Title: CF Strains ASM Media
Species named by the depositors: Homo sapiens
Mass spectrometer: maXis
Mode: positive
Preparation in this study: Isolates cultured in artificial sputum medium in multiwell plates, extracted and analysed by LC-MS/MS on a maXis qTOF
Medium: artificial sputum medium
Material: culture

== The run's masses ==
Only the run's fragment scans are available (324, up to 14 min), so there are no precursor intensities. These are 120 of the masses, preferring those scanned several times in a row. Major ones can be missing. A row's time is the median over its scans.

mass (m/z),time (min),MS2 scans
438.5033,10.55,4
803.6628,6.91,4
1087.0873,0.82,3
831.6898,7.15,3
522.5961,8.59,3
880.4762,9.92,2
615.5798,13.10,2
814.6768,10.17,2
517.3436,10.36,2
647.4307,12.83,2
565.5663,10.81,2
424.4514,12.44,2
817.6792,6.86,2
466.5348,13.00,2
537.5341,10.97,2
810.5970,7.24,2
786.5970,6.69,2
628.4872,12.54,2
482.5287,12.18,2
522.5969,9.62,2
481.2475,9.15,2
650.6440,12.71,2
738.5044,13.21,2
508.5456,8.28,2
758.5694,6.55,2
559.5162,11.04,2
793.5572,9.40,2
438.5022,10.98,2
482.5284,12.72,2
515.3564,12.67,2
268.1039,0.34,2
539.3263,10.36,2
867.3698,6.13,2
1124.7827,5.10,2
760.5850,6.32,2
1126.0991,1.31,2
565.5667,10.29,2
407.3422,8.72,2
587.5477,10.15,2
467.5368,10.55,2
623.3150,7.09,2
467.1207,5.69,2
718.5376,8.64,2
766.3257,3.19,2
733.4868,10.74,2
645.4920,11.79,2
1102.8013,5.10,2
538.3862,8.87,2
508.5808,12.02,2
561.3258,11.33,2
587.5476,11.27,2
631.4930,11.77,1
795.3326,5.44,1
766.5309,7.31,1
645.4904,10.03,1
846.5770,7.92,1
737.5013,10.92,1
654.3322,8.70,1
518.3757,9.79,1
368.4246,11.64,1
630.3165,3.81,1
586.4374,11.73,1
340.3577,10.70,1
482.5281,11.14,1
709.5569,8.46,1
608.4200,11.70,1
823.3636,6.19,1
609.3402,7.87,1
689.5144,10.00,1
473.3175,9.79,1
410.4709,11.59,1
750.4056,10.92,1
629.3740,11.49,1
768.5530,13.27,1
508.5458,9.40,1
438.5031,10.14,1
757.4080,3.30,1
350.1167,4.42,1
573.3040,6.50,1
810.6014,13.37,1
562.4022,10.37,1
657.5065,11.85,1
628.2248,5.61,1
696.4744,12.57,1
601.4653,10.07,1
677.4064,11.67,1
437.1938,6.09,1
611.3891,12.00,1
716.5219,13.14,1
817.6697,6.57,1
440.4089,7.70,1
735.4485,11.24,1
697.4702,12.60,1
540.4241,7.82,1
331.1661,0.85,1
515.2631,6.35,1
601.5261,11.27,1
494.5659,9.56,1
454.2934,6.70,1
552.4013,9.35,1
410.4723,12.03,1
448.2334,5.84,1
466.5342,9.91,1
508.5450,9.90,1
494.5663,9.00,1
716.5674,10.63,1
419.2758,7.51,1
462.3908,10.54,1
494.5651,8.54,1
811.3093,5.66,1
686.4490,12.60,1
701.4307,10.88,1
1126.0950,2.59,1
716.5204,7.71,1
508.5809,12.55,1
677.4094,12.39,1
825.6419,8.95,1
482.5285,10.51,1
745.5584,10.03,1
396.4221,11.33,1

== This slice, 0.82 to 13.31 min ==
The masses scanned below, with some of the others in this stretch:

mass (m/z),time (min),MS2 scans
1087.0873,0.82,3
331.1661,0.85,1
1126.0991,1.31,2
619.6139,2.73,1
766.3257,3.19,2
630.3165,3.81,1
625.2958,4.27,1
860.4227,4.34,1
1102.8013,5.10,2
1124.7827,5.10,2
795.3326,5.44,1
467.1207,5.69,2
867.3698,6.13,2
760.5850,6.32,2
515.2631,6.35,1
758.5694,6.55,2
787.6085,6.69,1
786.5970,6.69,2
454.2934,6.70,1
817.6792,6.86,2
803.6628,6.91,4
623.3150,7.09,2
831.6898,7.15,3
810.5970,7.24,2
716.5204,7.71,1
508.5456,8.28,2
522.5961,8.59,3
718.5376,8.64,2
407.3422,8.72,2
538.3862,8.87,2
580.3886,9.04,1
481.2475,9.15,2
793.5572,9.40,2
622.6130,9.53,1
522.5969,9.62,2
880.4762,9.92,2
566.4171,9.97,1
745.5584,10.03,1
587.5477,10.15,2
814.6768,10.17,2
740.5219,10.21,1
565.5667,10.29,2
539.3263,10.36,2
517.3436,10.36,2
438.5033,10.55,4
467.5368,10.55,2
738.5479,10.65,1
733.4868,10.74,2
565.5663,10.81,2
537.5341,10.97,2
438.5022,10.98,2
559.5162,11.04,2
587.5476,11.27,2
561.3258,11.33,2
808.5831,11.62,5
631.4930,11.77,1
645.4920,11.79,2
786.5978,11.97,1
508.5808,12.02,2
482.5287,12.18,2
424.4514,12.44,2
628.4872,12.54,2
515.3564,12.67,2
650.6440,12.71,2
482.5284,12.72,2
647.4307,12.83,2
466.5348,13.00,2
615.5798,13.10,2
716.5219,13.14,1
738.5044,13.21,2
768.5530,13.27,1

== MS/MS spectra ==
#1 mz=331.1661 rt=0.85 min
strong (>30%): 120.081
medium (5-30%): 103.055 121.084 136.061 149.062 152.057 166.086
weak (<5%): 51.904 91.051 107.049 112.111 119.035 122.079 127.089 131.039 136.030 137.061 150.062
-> Ion formula C18H23N2O4+; adduct and structure open. Confidence 0.96.
Fragment ions:
- 103.055 = C8H7+
- 107.049 = C7H7O+
- 120.081 = C8H10N+
- 136.061 = C4H10NO4+
- 137.061 = C8H9O2+
- 166.086 = C9H12NO2+

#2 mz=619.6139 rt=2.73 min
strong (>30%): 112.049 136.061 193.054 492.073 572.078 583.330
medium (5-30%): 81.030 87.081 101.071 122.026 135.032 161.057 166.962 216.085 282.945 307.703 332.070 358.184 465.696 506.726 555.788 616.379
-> Small ions: 101.071 C4H9N2O+, 87.081 C5H11O+. Formula: undetermined. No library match.

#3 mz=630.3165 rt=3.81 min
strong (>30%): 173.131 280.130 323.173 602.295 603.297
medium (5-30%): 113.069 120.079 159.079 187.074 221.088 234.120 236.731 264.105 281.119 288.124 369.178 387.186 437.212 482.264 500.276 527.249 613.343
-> Formula: undetermined. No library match.

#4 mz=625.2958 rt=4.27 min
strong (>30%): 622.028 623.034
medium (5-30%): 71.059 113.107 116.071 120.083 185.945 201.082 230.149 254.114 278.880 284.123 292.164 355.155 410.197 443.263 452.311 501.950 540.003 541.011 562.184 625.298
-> Small ions: 116.071 C5H10NO2+, 113.107 C6H13N2+. Formula: undetermined. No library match.

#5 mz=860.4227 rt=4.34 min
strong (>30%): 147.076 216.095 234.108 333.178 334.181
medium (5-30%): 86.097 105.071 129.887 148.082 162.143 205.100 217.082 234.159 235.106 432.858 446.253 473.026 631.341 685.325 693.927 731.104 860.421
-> Small ions: 105.071 C8H9+, 86.097 C5H12N+. Often a marker: 86.097 (leucine or isoleucine immonium); isomers are possible. Formula: undetermined. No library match.

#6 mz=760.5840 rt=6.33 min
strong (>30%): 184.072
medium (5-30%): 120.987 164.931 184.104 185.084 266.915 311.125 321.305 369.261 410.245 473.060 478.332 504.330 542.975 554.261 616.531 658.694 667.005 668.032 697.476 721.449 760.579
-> phosphatidylcholine; PC 34:1; C42H82NO8P; [M+H]+. Only the total of carbons and double bonds is known.
Fragment ions:
- 184.072 = C5H15NO4P+
- 369.261 = C21H37O5+
- 478.332 = C24H49NO6P+
- 616.531 = C39H70NO4+
- 760.579 = C42H83NO8P+ precursor

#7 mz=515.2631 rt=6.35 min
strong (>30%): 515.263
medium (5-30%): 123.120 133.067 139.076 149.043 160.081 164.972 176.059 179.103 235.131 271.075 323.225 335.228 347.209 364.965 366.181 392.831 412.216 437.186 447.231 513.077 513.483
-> Best ion formula, uncertain: C28H36N4NaO4+. Another ion of the same compound would help confirm this.

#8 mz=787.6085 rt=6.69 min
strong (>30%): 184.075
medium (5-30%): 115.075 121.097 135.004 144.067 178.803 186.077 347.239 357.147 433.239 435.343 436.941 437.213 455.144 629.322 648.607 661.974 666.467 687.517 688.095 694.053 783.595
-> Best ion formula, uncertain: C44H85NO8P+. The selected precursor is its M+1 isotope peak. Confidence 0.67.

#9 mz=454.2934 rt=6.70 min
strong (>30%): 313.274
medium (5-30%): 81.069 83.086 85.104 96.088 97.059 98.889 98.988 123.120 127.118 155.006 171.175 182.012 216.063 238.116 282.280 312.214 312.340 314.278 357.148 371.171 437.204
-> lysophosphatidylethanolamine; LPE 16:0; C21H44NO7P; [M+H]+.
Fragment ions:
- 81.069 = C6H9+
- 83.086 = C6H11+
- 171.175 = C11H23O+
- 216.063 = C5H15NO6P+
- 282.280 = C18H36NO+
- 313.274 = C19H37O3+

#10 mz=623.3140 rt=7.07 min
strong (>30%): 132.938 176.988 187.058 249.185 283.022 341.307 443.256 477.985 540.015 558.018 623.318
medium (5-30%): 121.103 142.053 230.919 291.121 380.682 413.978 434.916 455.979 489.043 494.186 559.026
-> Best ion formula, uncertain: C27H53NaO12P+. Another ion of the same compound would help confirm this.

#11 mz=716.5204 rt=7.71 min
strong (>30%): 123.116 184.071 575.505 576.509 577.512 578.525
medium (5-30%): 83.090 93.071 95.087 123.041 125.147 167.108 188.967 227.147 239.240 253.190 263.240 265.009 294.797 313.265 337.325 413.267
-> Ion formula C39H75NO8P+; adduct and structure open. Confidence 0.94. Class: Glycerophospholipids.
Fragment ions:
- 93.071 = C7H9+
- 123.116 = C9H15+
- 265.009 = C8H10O8P+
- 413.267 = C19H42O7P+
- 575.505 = C37H67O4+
- 576.509 = C33H71NO4P+

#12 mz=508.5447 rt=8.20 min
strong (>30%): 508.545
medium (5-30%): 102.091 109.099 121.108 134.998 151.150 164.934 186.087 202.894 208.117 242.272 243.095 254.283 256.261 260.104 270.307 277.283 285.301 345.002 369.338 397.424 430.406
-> Best ion formula, uncertain: C34H70NO+. This scan alone may not settle the call. Much of the strong signal is not assigned to this ion.

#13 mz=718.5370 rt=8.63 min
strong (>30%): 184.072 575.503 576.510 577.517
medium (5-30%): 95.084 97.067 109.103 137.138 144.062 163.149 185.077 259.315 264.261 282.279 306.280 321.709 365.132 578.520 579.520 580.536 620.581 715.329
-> Ion formula C39H77NO8P+; adduct and structure open. Confidence 0.99. Class: Glycerophospholipids.
Fragment ions:
- 95.084 = C7H11+
- 163.149 = C12H19+
- 184.072 = C5H15NO4P+
- 282.279 = C18H36NO+
- 306.280 = C20H36NO+
- 575.503 = C37H67O4+
- 576.510 = C33H71NO4P+
- 577.517 = C37H69O4+

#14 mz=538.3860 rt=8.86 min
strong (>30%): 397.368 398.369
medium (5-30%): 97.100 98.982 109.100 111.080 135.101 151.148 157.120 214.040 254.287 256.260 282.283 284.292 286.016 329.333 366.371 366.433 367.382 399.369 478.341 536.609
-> lysophosphatidylethanolamine; LPE 22:0; C27H56NO7P; [M+H]+.
Fragment ions:
- 109.100 = C8H13+
- 111.080 = C7H11O+
- 135.101 = C6H15O3+
- 151.148 = C11H19+
- 366.371 = C24H48NO+
- 397.368 = C25H49O3+

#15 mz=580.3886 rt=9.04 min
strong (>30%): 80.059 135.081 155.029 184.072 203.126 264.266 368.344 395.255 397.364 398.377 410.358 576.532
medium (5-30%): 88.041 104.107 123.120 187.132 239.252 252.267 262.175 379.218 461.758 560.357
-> Small ions: 104.107 C5H14NO+. Often a marker: 104.107 (choline); isomers are possible. Formula: undetermined. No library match.

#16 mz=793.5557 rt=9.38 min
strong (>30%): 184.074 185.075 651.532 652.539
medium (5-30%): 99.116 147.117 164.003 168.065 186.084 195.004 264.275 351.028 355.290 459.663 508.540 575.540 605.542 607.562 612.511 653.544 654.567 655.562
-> Best ion formula, uncertain: C45H79NO8P+. The selected precursor is its M+1 isotope peak. Confidence 0.59.

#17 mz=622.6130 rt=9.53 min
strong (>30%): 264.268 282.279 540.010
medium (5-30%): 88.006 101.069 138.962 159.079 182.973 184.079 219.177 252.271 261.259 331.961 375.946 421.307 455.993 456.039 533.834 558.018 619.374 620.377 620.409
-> The fragments point to ceramide: Cer 18:1;O2/22:0, C40H79NO3, [M+H]+. Double-bond positions are not determined.
Fragment ions:
- 252.271 = C17H34N+
- 261.259 = C19H33+
- 264.268 = C18H34N+
- 282.279 = C18H36NO+

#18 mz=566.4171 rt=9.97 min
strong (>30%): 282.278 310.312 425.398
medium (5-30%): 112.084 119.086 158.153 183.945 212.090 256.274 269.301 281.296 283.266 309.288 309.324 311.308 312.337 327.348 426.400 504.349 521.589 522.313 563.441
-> [M+H]+ of LPE 24:0, C29H60NO7P (rule-based lipid annotation).
Fragment ions:
- 119.086 = C9H11+
- 158.153 = C9H20NO+
- 282.278 = C18H36NO+
- 310.312 = C20H40NO+
- 425.398 = C27H53O3+
- 504.349 = C26H51NO6P+

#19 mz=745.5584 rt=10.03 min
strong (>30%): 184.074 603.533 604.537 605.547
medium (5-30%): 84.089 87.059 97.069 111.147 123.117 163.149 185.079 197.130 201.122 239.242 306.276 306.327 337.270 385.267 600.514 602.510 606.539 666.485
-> Small ions: 163.149 C12H19+, 123.117 C9H15+. Formula: undetermined. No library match.

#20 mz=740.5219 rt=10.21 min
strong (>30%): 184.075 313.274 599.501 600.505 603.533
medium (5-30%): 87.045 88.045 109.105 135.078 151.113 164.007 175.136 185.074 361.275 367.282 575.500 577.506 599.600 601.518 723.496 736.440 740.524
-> Ion formula C41H75NO8P+; adduct and structure open. Confidence 0.98.
Fragment ions:
- 87.045 = C4H7O2+
- 313.274 = C19H37O3+
- 361.275 = C23H37O3+
- 367.282 = C22H39O4+
- 599.501 = C39H67O4+
- 601.518 = C39H69O4+
- 603.533 = C39H71O4+
- 723.496 = C41H72O8P+ (loss of NH3)
- 740.524 = C41H75NO8P+ precursor

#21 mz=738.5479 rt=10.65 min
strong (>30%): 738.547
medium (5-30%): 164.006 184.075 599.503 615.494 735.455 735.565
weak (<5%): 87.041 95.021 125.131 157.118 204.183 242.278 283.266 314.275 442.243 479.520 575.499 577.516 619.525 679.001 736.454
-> Lipid: PC O-34:5 (C42H76NO7P, [M+H]+).
Fragment ions:
- 184.075 = C12H10NO+
- 479.520 = C33H67O+
- 577.516 = C37H69O4+
- 599.503 = C39H67O4+
- 738.547 = C42H77NO7P+ precursor

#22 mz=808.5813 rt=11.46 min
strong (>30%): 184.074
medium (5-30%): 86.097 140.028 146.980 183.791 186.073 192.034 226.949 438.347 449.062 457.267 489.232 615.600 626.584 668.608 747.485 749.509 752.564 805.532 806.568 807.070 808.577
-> Ion C46H83NO8P+, likely [M+H]+ of C46H82NO8P; structure open. Confidence 0.74.
Fragment ions:
- 86.097 = C5H12N+
- 749.509 = C43H74O8P+ (loss of C3H9N)
- 752.564 = C43H79NO7P+ (loss of C3H4O)
- 808.577 = C46H83NO8P+ precursor

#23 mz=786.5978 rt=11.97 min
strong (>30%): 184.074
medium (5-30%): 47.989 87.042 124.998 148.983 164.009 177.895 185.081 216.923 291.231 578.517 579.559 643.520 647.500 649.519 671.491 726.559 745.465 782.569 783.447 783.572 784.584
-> [M+H]+ of PC 36:2, C44H84NO8P (rule-based lipid annotation).
Fragment ions:
- 184.074 = C5H15NO4P+
- 185.081 = C9H13O4+
- 291.231 = C19H31O2+
- 578.517 = C36H68NO4+
- 647.500 = C36H72O7P+

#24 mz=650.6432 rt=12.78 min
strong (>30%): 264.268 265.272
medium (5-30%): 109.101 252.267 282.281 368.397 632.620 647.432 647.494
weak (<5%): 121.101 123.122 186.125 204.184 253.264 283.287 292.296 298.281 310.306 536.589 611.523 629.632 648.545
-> Fragments are those of a ceramide. Mass fits Cer 18:1;O2/24:0, C42H83NO3, as [M+H]+.
Fragment ions:
- 109.101 = C8H13+
- 121.101 = C9H13+
- 252.267 = C17H34N+
- 264.268 = C18H34N+
- 282.281 = C18H36NO+

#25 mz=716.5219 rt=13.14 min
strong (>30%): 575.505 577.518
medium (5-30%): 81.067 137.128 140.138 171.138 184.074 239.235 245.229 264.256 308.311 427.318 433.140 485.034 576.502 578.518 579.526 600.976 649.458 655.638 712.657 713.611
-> Ion formula C39H75NO8P+; adduct and structure open. Confidence 0.96.
Fragment ions:
- 171.138 = C10H19O2+
- 184.074 = C5H15NO4P+
- 239.235 = C16H31O+
- 427.318 = C21H48O6P+
- 575.505 = C37H67O4+
- 576.502 = C36H66NO4+
- 577.518 = C37H69O4+
- 649.458 = C38H66O6P+

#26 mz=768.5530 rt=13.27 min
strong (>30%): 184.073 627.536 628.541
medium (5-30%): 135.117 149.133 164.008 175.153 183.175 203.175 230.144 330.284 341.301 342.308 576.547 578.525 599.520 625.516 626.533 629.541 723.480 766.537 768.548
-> Ion formula C43H79NO8P+; adduct and structure open. Confidence 0.98.
Fragment ions:
- 135.117 = C10H15+
- 149.133 = C11H17+
- 183.175 = C12H23O+
- 184.073 = C5H15NO4P+
- 578.525 = C33H73NO4P+
- 627.536 = C41H71O4+
- 768.548 = C43H79NO8P+ precursor

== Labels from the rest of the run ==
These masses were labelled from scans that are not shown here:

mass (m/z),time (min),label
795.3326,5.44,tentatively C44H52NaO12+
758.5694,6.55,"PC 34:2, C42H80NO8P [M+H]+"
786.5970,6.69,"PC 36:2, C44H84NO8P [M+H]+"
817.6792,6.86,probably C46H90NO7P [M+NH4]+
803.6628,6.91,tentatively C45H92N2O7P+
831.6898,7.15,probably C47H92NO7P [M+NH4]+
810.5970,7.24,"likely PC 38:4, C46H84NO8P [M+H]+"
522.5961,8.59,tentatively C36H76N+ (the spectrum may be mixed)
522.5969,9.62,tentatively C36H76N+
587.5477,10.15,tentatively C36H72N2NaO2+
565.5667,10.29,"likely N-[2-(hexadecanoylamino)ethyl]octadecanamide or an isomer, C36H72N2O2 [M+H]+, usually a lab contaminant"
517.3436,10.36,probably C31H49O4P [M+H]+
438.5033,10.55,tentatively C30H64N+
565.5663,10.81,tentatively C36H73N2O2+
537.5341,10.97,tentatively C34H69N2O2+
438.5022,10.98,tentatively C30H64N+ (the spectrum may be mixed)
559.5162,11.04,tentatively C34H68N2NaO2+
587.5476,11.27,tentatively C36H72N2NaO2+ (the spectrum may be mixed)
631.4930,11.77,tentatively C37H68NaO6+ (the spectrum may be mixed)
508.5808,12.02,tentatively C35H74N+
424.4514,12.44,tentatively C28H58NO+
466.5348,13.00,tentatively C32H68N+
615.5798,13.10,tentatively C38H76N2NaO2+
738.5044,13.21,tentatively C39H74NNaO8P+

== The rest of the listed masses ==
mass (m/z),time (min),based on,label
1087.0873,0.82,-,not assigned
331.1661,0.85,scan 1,C18H23N2O4+
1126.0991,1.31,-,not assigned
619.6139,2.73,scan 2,not assigned
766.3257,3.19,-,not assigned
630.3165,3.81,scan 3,not assigned
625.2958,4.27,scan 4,not assigned
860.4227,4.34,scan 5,not assigned
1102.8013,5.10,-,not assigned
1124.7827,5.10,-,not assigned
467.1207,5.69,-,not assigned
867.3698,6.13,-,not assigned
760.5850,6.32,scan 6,"PC 34:1, C42H82NO8P [M+H]+"
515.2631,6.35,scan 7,tentatively C28H36N4NaO4+
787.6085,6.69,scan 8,perhaps an isotope peak of C44H85NO8P+
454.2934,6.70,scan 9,"LPE 16:0, C21H44NO7P [M+H]+"
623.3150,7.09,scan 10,tentatively C27H53NaO12P+
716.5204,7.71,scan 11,C39H75NO8P+
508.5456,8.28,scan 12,tentatively C34H70NO+ (the spectrum may be mixed)
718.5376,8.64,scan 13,C39H77NO8P+
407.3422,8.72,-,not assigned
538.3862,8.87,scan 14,"LPE 22:0, C27H56NO7P [M+H]+"
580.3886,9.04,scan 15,not assigned
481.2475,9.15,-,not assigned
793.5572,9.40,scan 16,perhaps an isotope peak of C45H79NO8P+
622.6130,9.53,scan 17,"Cer 18:1;O2/22:0, C40H79NO3 [M+H]+"
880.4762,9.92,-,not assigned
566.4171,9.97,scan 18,"LPE 24:0, C29H60NO7P [M+H]+"
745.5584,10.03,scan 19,not assigned
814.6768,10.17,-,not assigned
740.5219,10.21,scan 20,C41H75NO8P+
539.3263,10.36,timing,probably [M+Na]+ of the molecule that gives 517.3436 (C31H49O4P)
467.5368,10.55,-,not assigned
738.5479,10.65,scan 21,"PC O-34:5, C42H76NO7P [M+H]+"
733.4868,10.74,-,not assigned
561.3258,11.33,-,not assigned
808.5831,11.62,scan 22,probably C46H82NO8P [M+H]+
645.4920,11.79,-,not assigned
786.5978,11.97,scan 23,"PC 36:2, C44H84NO8P [M+H]+"
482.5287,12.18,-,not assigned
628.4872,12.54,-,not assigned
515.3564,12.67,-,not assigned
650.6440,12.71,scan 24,"Cer 18:1;O2/24:0, C42H83NO3 [M+H]+"
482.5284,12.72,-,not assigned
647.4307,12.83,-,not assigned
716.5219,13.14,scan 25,C39H75NO8P+
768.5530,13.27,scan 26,C43H79NO8P+

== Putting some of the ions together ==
- At 10.36 min, 2 masses probably come from one molecule, C31H49O4P: 517.3436 [M+H]+ and 539.3263 [M+Na]+.